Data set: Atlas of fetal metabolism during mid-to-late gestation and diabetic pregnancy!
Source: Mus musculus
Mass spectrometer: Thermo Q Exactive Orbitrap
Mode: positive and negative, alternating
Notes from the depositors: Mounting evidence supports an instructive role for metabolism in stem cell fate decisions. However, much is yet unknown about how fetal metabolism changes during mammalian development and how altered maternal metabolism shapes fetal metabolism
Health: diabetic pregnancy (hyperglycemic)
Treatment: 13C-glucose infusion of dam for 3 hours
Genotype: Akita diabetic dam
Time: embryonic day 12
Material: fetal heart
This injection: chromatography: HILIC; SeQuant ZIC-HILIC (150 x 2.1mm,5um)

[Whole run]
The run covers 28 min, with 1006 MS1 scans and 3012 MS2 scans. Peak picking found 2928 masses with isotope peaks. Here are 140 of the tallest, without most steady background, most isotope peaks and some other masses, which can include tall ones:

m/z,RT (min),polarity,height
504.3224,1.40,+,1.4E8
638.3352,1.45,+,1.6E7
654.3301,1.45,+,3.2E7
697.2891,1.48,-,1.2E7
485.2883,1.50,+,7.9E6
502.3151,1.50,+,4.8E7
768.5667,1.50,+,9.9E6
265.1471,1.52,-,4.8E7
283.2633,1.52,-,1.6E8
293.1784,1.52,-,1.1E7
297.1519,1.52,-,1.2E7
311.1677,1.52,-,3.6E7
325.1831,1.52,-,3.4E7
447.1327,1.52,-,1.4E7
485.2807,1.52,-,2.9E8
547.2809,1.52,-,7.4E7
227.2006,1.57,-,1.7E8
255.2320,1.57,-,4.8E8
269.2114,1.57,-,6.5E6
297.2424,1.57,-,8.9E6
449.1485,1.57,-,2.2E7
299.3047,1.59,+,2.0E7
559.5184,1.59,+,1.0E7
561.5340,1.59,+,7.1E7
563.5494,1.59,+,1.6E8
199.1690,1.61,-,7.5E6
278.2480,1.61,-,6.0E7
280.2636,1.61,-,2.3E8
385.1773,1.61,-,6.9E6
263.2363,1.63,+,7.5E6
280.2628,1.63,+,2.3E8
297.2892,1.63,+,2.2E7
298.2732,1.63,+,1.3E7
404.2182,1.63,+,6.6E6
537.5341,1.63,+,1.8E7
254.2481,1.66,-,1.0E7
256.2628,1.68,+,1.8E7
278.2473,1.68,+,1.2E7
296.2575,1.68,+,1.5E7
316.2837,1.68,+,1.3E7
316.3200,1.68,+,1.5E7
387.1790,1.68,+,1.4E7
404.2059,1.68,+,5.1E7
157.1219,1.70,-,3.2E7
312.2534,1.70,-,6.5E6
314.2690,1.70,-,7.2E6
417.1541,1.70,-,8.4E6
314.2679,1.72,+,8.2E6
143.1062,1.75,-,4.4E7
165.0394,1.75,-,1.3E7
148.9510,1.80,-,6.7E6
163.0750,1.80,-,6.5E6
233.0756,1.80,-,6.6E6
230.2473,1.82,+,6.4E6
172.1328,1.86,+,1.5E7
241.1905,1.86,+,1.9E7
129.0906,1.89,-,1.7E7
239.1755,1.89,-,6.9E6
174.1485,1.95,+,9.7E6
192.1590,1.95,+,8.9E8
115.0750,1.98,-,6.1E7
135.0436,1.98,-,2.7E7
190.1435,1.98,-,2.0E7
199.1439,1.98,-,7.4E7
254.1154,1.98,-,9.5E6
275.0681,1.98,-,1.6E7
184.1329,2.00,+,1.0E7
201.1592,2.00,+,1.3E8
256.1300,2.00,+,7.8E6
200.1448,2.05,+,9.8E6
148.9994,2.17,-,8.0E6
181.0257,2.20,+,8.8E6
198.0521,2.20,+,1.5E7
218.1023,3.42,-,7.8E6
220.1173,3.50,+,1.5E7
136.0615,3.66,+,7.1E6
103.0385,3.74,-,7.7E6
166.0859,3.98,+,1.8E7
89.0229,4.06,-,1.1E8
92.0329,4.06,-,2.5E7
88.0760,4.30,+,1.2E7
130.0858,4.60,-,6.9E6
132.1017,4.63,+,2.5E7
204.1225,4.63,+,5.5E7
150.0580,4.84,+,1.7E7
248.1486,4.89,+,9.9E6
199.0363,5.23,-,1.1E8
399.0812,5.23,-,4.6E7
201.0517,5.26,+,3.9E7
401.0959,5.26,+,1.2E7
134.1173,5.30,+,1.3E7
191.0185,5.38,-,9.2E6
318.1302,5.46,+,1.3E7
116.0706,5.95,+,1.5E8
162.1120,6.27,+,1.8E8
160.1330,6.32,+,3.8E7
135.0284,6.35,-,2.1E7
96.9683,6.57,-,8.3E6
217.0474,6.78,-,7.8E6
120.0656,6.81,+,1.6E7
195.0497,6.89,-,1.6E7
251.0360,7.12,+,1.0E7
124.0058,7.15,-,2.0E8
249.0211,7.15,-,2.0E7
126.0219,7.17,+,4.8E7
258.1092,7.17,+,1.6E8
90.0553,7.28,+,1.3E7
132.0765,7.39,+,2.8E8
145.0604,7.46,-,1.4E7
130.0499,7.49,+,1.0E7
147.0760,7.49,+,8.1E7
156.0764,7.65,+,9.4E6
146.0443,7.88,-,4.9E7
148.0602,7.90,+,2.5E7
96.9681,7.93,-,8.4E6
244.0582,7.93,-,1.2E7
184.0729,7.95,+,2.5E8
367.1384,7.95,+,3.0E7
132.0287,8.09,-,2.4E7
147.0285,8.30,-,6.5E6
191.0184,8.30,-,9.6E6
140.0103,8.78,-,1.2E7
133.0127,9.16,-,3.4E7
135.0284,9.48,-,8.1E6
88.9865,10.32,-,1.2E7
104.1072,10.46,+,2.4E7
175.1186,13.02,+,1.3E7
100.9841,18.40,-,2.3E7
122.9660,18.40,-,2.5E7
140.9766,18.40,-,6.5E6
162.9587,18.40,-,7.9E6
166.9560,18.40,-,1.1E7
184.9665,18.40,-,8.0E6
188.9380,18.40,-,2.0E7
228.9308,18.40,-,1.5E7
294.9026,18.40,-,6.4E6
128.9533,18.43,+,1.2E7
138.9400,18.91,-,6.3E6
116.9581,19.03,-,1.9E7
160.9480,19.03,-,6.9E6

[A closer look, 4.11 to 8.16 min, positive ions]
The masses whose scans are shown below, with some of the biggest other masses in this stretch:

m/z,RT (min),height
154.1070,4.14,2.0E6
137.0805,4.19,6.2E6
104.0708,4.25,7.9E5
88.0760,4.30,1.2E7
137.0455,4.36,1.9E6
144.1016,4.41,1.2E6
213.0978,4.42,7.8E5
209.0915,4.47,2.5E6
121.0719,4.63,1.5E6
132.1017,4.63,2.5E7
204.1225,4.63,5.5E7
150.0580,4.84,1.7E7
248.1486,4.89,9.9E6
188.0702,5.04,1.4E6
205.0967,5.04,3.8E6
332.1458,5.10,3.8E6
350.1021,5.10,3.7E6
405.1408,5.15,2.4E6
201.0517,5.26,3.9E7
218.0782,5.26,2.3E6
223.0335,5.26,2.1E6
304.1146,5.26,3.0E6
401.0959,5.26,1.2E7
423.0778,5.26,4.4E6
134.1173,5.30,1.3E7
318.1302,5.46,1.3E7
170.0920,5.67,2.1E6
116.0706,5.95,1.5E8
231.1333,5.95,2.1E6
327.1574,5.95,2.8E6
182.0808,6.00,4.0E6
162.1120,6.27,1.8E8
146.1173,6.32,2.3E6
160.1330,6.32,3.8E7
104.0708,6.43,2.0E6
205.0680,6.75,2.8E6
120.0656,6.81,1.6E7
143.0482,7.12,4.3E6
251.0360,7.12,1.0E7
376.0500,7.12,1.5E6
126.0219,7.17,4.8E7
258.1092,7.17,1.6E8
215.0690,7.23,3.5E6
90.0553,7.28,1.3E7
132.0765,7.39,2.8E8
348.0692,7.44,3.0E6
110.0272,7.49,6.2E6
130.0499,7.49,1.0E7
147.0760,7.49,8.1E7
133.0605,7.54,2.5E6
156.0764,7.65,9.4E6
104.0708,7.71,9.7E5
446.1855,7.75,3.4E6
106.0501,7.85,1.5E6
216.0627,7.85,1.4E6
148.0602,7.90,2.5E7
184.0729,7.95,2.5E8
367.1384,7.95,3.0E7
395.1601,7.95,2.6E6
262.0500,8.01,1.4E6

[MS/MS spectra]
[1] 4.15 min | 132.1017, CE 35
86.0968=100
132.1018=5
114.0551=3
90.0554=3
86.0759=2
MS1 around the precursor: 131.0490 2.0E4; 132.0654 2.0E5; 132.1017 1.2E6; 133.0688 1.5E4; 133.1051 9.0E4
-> Likely formula C6H13NO2 ([M+H]+, ion C6H14NO2+). Likely class: Carboxylic acids and derivatives.
Assigned peaks: 132.1018: C6H14NO2+ precursor; 86.0968: C5H12N+ (CH2O2 lost)
Candidates for C6H13NO2 [M+H]+, with the chance of each: Isoleucine, CCC(C)C(N)C(=O)O (0.27); Leucine, CC(C)CC(N)C(=O)O (0.05); 3-aminopentan-3-yl formate, CCC(N)(CC)OC=O (0.03); something else (0.65)

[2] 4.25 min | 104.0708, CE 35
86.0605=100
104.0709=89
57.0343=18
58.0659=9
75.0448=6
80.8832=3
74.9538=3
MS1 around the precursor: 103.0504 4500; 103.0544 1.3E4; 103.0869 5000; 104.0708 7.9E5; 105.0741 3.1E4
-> Tentatively 3-aminoisobutanoic acid, CC(CN)C(=O)O or a related isomer (C4H9NO2, [M+H]+).
Assigned peaks: 104.0709: C4H10NO2+ precursor; 86.0605: C4H8NO+ (H2O lost); 75.0448: C3H7O2+ (CH3N lost); 58.0659: C3H8N+ (CH2O2 lost); 57.0343: C3H5O+ (CH5NO lost)
Candidates for C4H9NO2 [M+H]+, with the chance of each: 3-aminoisobutanoic acid, CC(CN)C(=O)O (0.40); something else (0.60)

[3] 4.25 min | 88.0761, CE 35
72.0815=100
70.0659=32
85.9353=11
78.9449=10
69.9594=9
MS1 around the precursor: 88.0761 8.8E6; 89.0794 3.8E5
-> Mass differences fit H2O to 70.0659. Low-mass fragments fit 72.0815 C4H10N+, 70.0659 C4H8N+. Tentative formulas, best first: C4H10NO+, score 0.64. The first would be C4H9NO as [M+H]+. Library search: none.

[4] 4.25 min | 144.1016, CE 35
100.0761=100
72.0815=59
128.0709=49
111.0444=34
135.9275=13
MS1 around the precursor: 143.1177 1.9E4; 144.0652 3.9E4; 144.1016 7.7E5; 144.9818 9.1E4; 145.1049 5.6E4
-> The ion is C7H14NO2+.
Assigned peaks: 128.0709: C6H10NO2+ (CH4 lost); 100.0761: C5H10NO+ (C2H4O lost); 72.0815: C4H10N+ (C3H4O2 lost)

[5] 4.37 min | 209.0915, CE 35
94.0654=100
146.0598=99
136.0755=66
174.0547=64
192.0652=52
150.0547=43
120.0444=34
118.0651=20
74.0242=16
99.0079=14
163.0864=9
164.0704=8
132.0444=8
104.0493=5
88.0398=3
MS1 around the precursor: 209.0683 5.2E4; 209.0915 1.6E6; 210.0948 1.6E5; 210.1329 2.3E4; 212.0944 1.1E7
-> C10H12N2O3, seen as [M+H]+. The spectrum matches Kynurenine, Nc1ccccc1C(=O)CC(N)C(=O)O (MSI level 2). Class: Organic oxygen compounds > Organooxygen compounds.
Assigned peaks: 192.0652: C10H10NO3+ (NH3 lost); 174.0547: C10H8NO2+ (H2O + NH3 lost); 164.0704: C9H10NO2+ (CH3NO lost); 163.0864: C9H11N2O+ (CH2O2 lost); 150.0547: C8H8NO2+ (C2H5NO lost); 146.0598: C9H8NO+ (CH5NO2 lost); 136.0755: C8H10NO+ (C2H3NO2 lost); 132.0444: C8H6NO+ (C2H7NO2 lost); 120.0444: C7H6NO+ (C3H7NO2 lost); 118.0651: C8H8N+ (C2H5NO3 lost); 104.0493: C7H6N+; 99.0079: C4H3O3+; 94.0654: C6H8N+; 88.0398: C3H6NO2+; 74.0242: C2H4NO2+

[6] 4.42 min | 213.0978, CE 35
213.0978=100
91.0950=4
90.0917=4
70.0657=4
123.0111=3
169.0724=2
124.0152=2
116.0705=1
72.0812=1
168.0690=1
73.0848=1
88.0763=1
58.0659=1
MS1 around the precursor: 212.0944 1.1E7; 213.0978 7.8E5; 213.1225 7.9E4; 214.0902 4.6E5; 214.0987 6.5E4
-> The ion is C7H18NO4S+. Likely class: Organic sulfonic acids and derivatives. The selected precursor is its M+1 isotope peak.

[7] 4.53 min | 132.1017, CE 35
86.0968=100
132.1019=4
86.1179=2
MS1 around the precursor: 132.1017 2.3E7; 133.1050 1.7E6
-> Likely formula C6H13NO2 ([M+H]+, ion C6H14NO2+).
Assigned peaks: 132.1019: C6H14NO2+ precursor; 86.0968: C5H12N+ (CH2O2 lost)
Candidates for C6H13NO2 [M+H]+, with the chance of each: Leucine, CC(C)CC(N)C(=O)O (0.32); Norleucine, CCCCC(N)C(=O)O (0.13); something else (0.55)

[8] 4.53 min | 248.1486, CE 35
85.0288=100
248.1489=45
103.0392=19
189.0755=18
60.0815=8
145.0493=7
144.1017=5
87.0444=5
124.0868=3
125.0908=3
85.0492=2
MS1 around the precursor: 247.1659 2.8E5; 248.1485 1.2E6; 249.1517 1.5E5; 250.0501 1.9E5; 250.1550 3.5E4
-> [M+H]+ of CAR 4:0;O, C11H21NO5; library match, given at the level the spectrum supports. Class: acylcarnitine.
Assigned peaks: 248.1489: C11H22NO5+ precursor; 189.0755: C8H13O5+ (C3H9N lost); 144.1017: C7H14NO2+; 103.0392: C4H7O3+; 85.0288: C4H5O2+; 60.0815: C3H10N+

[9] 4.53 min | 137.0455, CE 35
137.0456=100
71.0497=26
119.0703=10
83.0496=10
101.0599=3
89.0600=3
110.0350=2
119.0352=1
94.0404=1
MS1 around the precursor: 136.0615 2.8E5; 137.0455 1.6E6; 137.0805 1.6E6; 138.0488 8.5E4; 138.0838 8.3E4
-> The ion is C5H5N4O+. The spectrum may be mixed.

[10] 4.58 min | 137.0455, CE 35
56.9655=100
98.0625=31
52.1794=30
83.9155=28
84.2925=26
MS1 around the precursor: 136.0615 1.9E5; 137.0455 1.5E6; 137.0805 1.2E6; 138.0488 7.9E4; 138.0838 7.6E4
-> Best ion formula, uncertain: C5H5N4O+. Much of the strong signal is not assigned to this ion.

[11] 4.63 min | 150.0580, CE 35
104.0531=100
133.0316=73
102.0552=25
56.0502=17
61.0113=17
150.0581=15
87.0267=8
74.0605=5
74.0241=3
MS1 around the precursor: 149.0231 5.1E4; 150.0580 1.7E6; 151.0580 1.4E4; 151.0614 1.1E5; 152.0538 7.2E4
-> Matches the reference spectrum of Methionine. Formula C5H11NO2S, ion [M+H]+, structure C(CSC)C(N)C(=O)O. Compound class: Carboxylic acids and derivatives.
Assigned peaks: 150.0581: C5H12NO2S+ precursor; 133.0316: C5H9O2S+ (NH3 lost); 104.0531: C4H10NS+ (CH2O2 lost); 102.0552: C4H8NO2+ (CH4S lost); 87.0267: C4H7S+ (CH5NO2 lost); 74.0605: C3H8NO+ (C2H4OS lost); 74.0241: C2H4NO2+ (C3H8S lost); 61.0113: C2H5S+ (C3H7NO2 lost); 56.0502: C3H6N+ (C2H6O2S lost)

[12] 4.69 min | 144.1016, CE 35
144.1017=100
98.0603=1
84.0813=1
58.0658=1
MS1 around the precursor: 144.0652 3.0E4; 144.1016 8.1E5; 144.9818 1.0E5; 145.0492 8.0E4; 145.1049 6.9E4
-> The ion is C7H14NO2+.
Assigned peaks: 144.1017: C7H14NO2+ precursor; 98.0603: C5H8NO+ (C2H6O lost); 84.0813: C5H10N+ (C2H4O2 lost); 58.0658: C3H8N+ (C4H6O2 lost)

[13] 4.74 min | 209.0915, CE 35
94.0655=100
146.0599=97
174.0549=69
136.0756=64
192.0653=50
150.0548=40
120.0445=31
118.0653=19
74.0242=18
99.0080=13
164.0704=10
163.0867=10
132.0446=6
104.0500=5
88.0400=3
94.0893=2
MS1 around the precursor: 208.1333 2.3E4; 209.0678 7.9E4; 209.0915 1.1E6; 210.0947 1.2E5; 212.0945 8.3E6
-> [M+H]+, C10H12N2O3, Nc1ccccc1C(=O)CC(N)C(=O)O, Kynurenine [level 2]. Belongs to Organooxygen compounds.
Assigned peaks: 192.0653: C10H10NO3+ (NH3 lost); 174.0549: C10H8NO2+ (H2O + NH3 lost); 164.0704: C9H10NO2+ (CH3NO lost); 163.0867: C9H11N2O+ (CH2O2 lost); 150.0548: C8H8NO2+ (C2H5NO lost); 146.0599: C9H8NO+ (CH5NO2 lost); 136.0756: C8H10NO+ (C2H3NO2 lost); 132.0446: C8H6NO+ (C2H7NO2 lost); 120.0445: C7H6NO+ (C3H7NO2 lost); 118.0653: C8H8N+ (C2H5NO3 lost); 104.0500: C7H6N+; 99.0080: C4H3O3+; 94.0655: C6H8N+; 88.0400: C3H6NO2+; 74.0242: C2H4NO2+

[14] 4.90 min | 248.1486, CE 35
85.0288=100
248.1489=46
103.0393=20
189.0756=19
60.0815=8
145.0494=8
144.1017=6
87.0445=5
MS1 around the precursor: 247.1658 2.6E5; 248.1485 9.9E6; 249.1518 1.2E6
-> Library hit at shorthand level: CAR 4:0;O | C11H21NO5 | [M+H]+.
Assigned peaks: 248.1489: C11H22NO5+ precursor; 189.0756: C8H13O5+ (C3H9N lost); 144.1017: C7H14NO2+; 103.0393: C4H7O3+; 85.0288: C4H5O2+; 60.0815: C3H10N+

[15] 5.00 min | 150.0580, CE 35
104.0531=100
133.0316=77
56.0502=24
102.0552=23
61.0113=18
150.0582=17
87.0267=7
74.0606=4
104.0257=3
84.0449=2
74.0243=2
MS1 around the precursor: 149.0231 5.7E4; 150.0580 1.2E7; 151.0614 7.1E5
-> Neutral formula C5H11NO2S ([M+H]+); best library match Methionine, SMILES CSCCC(N)C(=O)O.
Assigned peaks: 150.0582: C5H12NO2S+ precursor; 133.0316: C5H9O2S+ (NH3 lost); 104.0531: C4H10NS+ (CH2O2 lost); 102.0552: C4H8NO2+ (CH4S lost); 87.0267: C4H7S+ (CH5NO2 lost); 84.0449: C4H6NO+; 74.0606: C3H8NO+ (C2H4OS lost); 74.0243: C2H4NO2+ (C3H8S lost); 61.0113: C2H5S+ (C3H7NO2 lost); 56.0502: C3H6N+ (C2H6O2S lost)

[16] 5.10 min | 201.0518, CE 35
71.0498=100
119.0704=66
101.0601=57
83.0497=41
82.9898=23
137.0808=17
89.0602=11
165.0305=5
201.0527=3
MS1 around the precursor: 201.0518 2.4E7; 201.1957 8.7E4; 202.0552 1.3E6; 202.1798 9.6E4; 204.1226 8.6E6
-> Likely OCC(CO)(CO)COP(O)O (C5H13O6P, [M+H]+).
Assigned peaks: 201.0527: C5H14O6P+ precursor; 165.0305: C5H10O4P+ (2 H2O lost); 119.0704: C5H11O3+ (H3O3P lost); 101.0601: C5H9O2+; 89.0602: C4H9O2+; 83.0497: C5H7O+; 82.9898: H4O3P+; 71.0498: C4H7O+
Candidates for C5H13O6P [M+H]+, with the chance of each: OCC(CO)(CO)COP(O)O (0.72); something else (0.28)

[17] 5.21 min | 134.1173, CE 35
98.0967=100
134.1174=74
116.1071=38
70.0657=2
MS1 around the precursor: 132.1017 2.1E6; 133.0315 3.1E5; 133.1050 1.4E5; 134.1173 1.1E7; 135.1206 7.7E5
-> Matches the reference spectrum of Diisopropanolamine. Formula C6H15NO2, ion [M+H]+, structure CC(O)CNCC(C)O.
Assigned peaks: 134.1174: C6H16NO2+ precursor; 116.1071: C6H14NO+ (H2O lost); 98.0967: C6H12N+ (2 H2O lost); 70.0657: C4H8N+

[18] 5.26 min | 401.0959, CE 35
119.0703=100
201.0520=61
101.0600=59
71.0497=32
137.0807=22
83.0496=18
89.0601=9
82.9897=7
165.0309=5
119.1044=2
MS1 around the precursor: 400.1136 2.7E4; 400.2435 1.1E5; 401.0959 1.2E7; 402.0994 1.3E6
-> Comes out with scan 16, and together they fit one molecule, C5H13O6P, as [M+H]+ there and [2M+H]+ here. That would make the ion C10H27O12P2+.
Assigned peaks: 201.0520: C5H14O6P+; 165.0309: C5H10O4P+; 137.0807: C5H13O4+; 119.0703: C5H11O3+; 101.0600: C5H9O2+; 89.0601: C4H9O2+; 83.0496: C5H7O+; 82.9897: H4O3P+; 71.0497: C4H7O+

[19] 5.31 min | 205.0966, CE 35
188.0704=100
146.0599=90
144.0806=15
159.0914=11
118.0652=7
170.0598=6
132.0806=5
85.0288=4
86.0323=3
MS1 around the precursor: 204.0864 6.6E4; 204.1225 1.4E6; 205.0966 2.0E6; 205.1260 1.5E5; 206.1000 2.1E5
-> C11H12N2O2, seen as [M+H]+. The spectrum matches Tryptophan, NC(Cc1c[nH]c2ccccc12)C(=O)O (MSI level 2). The spectrum does not separate it from O=C(O)CNCc1c[nH]c2ccccc12. Class: Indoles and derivatives.
Assigned peaks: 188.0704: C11H10NO2+ (NH3 lost); 170.0598: C11H8NO+ (H2O + NH3 lost); 159.0914: C10H11N2+ (CH2O2 lost); 146.0599: C9H8NO+ (C2H5NO lost); 144.0806: C10H10N+ (CH3NO2 lost); 132.0806: C9H10N+ (C2H3NO2 lost); 118.0652: C8H8N+ (C3H5NO2 lost)

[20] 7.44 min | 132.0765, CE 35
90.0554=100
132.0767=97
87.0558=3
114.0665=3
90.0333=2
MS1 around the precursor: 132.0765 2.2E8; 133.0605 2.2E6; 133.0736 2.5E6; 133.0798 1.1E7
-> The ion is C4H10N3O2+. Likely class: Carboxylic acids and derivatives.
Assigned peaks: 132.0767: C4H10N3O2+ precursor; 90.0554: C3H8NO2+ (CH2N2 lost)

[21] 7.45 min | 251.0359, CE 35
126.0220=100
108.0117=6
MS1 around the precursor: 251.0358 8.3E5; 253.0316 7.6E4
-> The ion is C4H15N2O6S2+.
Assigned peaks: 126.0220: C2H8NO3S+; 108.0117: C2H6NO2S+

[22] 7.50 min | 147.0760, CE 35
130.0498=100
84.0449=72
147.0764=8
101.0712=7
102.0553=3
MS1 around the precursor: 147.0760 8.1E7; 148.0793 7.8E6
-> Putatively Glutamine (C5H10N2O3, [M+H]+): NC(=O)CCC(N)C(=O)O. Class: Organic acids and derivatives / Carboxylic acids and derivatives.
Assigned peaks: 147.0764: C5H11N2O3+ precursor; 130.0498: C5H8NO3+ (NH3 lost); 102.0553: C4H8NO2+ (CH3NO lost); 101.0712: C4H9N2O+ (CH2O2 lost); 84.0449: C4H6NO+ (CH5NO2 lost)

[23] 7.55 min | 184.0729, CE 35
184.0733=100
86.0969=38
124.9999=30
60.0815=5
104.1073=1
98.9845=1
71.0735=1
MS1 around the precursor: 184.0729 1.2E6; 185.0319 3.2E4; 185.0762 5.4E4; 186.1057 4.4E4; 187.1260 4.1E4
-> The ion is C5H15NO4P+.
Assigned peaks: 184.0733: C5H15NO4P+ precursor; 124.9999: C2H6O4P+ (C3H9N lost); 86.0969: C5H12N+ (H3PO4 lost); 60.0815: C3H10N+

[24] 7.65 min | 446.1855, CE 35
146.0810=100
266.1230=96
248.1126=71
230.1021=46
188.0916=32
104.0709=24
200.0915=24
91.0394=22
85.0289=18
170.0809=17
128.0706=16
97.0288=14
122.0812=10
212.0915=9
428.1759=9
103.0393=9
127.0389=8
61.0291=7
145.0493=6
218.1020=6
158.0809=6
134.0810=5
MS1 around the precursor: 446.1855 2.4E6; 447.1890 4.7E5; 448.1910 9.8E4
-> The ion is C16H32NO13+. Likely class: Organooxygen compounds.
Assigned peaks: 428.1759: C16H30NO12+ (H2O lost); 266.1230: C10H20NO7+; 248.1126: C10H18NO6+; 230.1021: C10H16NO5+; 218.1020: C9H16NO5+; 212.0915: C10H14NO4+; 200.0915: C9H14NO4+; 188.0916: C8H14NO4+; 170.0809: C8H12NO3+; 158.0809: C7H12NO3+; 146.0810: C6H12NO3+; 145.0493: C6H9O4+; 134.0810: C5H12NO3+; 128.0706: C6H10NO2+; 127.0389: C6H7O3+; 122.0812: C4H12NO3+; 104.0709: C4H10NO2+; 103.0393: C4H7O3+; 97.0288: C5H5O2+; 91.0394: C3H7O3+; 85.0289: C4H5O2+; 61.0291: C2H5O2+

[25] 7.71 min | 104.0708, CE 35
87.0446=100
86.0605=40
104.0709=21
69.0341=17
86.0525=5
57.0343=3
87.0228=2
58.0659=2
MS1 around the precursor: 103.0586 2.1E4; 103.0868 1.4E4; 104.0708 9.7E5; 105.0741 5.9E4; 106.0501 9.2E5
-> The ion is C4H10NO2+.
Assigned peaks: 104.0709: C4H10NO2+ precursor; 87.0446: C4H7O2+ (NH3 lost); 86.0605: C4H8NO+ (H2O lost); 69.0341: C4H5O+ (H2O + NH3 lost)

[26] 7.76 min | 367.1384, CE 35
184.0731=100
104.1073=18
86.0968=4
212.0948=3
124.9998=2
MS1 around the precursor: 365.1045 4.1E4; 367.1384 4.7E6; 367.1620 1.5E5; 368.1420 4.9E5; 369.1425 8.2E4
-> The ion is C10H29N2O8P2+. Another ion of the same compound would help confirm this.
Assigned peaks: 184.0731: C5H15NO4P+; 104.1073: C5H14NO+; 86.0968: C5H12N+

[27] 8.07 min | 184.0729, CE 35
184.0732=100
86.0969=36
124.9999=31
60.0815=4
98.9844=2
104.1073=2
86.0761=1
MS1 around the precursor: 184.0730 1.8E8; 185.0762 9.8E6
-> The ion is C5H15NO4P+. May be an in-source fragment.
Assigned peaks: 184.0732: C5H15NO4P+ precursor; 124.9999: C2H6O4P+ (C3H9N lost); 104.1073: C5H14NO+ (HPO3 lost); 98.9844: H4O4P+ (C5H11N lost); 86.0969: C5H12N+ (H3PO4 lost); 60.0815: C3H10N+

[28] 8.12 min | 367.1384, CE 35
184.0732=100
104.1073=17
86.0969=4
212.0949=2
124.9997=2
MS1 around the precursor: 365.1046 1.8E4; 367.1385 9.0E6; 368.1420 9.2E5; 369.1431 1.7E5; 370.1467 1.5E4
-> The ion is C10H29N2O8P2+. Another ion of the same compound would help confirm this.
Assigned peaks: 184.0732: C5H15NO4P+; 104.1073: C5H14NO+

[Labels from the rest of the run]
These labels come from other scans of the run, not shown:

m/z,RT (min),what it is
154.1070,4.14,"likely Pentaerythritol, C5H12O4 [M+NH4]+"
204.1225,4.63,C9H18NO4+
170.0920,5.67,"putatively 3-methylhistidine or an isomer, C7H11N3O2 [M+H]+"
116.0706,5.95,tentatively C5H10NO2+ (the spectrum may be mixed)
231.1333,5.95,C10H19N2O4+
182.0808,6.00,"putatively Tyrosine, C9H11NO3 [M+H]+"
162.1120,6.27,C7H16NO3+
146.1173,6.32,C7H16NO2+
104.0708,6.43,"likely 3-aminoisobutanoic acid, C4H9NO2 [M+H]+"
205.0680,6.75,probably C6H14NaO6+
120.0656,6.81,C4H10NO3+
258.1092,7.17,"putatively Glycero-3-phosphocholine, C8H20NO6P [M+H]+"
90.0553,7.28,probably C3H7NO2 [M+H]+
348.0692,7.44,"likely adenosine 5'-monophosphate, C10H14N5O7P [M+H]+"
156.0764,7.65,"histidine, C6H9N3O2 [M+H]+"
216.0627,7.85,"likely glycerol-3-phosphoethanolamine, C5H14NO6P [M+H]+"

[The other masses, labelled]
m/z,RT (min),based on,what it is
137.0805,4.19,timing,probably [M+H]+ of the molecule that gives 154.1070 (likely Pentaerythritol)
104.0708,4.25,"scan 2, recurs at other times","tentatively 3-aminoisobutanoic acid or an isomer, C4H9NO2 [M+H]+ (perhaps background, or a peak's tail)"
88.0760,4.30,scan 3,not assigned
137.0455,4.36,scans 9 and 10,probably C5H5N4O+ (the spectrum may be mixed)
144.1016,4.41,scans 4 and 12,C7H14NO2+
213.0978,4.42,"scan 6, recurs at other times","perhaps an isotope peak of C7H18NO4S+ (perhaps background, or a peak's tail)"
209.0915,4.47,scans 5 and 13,"putatively Kynurenine, C10H12N2O3 [M+H]+"
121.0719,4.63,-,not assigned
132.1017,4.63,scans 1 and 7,probably C6H13NO2 [M+H]+
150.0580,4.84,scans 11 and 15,"putatively Methionine, C5H11NO2S [M+H]+"
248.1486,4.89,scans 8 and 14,"putatively CAR 4:0;O, C11H21NO5 [M+H]+"
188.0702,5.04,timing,probably [M+H-NH3]+ of the molecule that gives 205.0967 (putatively Tryptophan or an isomer)
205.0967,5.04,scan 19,"putatively Tryptophan or an isomer, C11H12N2O2 [M+H]+"
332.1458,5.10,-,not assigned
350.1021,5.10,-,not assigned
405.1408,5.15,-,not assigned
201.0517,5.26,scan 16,"likely OCC(CO)(CO)COP(O)O, C5H13O6P [M+H]+, usually a lab contaminant"
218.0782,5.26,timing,"probably [M+NH4]+ of the molecule that gives 201.0517 (likely OCC(CO)(CO)COP(O)O), usually a lab contaminant"
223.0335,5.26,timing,"probably [M+Na]+ of the molecule that gives 201.0517 (likely OCC(CO)(CO)COP(O)O), usually a lab contaminant"
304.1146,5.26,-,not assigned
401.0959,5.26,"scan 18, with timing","probably [2M+H]+ of the molecule that gives 201.0517 (likely OCC(CO)(CO)COP(O)O), usually a lab contaminant"
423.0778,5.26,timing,"probably [2M+Na]+ of the molecule that gives 201.0517 (likely OCC(CO)(CO)COP(O)O), usually a lab contaminant"
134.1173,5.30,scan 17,"putatively Diisopropanolamine, C6H15NO2 [M+H]+, usually a lab contaminant"
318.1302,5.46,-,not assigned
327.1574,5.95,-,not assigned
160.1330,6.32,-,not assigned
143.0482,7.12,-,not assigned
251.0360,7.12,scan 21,C4H15N2O6S2+
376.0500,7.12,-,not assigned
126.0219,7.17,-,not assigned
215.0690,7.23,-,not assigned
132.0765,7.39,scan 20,C4H10N3O2+
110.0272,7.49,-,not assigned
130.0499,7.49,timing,probably [M+H-NH3]+ of the molecule that gives 147.0760 (putatively Glutamine)
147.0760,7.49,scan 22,"putatively Glutamine, C5H10N2O3 [M+H]+"
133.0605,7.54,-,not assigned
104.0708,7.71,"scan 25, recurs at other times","C4H10NO2+ (perhaps background, or a peak's tail)"
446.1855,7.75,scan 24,C16H32NO13+
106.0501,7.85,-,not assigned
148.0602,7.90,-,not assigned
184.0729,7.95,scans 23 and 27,C5H15NO4P+
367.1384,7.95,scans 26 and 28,probably C10H29N2O8P2+
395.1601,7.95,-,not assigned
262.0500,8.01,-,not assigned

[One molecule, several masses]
- At 4.14 min, 2 masses probably come from one molecule, likely Pentaerythritol (C5H12O4): 154.1070 [M+NH4]+ and 137.0805 [M+H]+.
- At 5.04 min, 2 masses probably come from one molecule, putatively Tryptophan or an isomer (C11H12N2O2): 205.0967 [M+H]+ and 188.0702 [M+H-NH3]+.
- At 5.26 min, 5 masses probably come from one molecule, likely OCC(CO)(CO)COP(O)O (C5H13O6P), usually a lab contaminant: 201.0517 [M+H]+, 223.0335 [M+Na]+, 218.0782 [M+NH4]+, 401.0959 [2M+H]+ and 423.0778 [2M+Na]+.
- At 7.49 min, 2 masses probably come from one molecule, putatively Glutamine (C5H10N2O3): 147.0760 [M+H]+ and 130.0499 [M+H-NH3]+.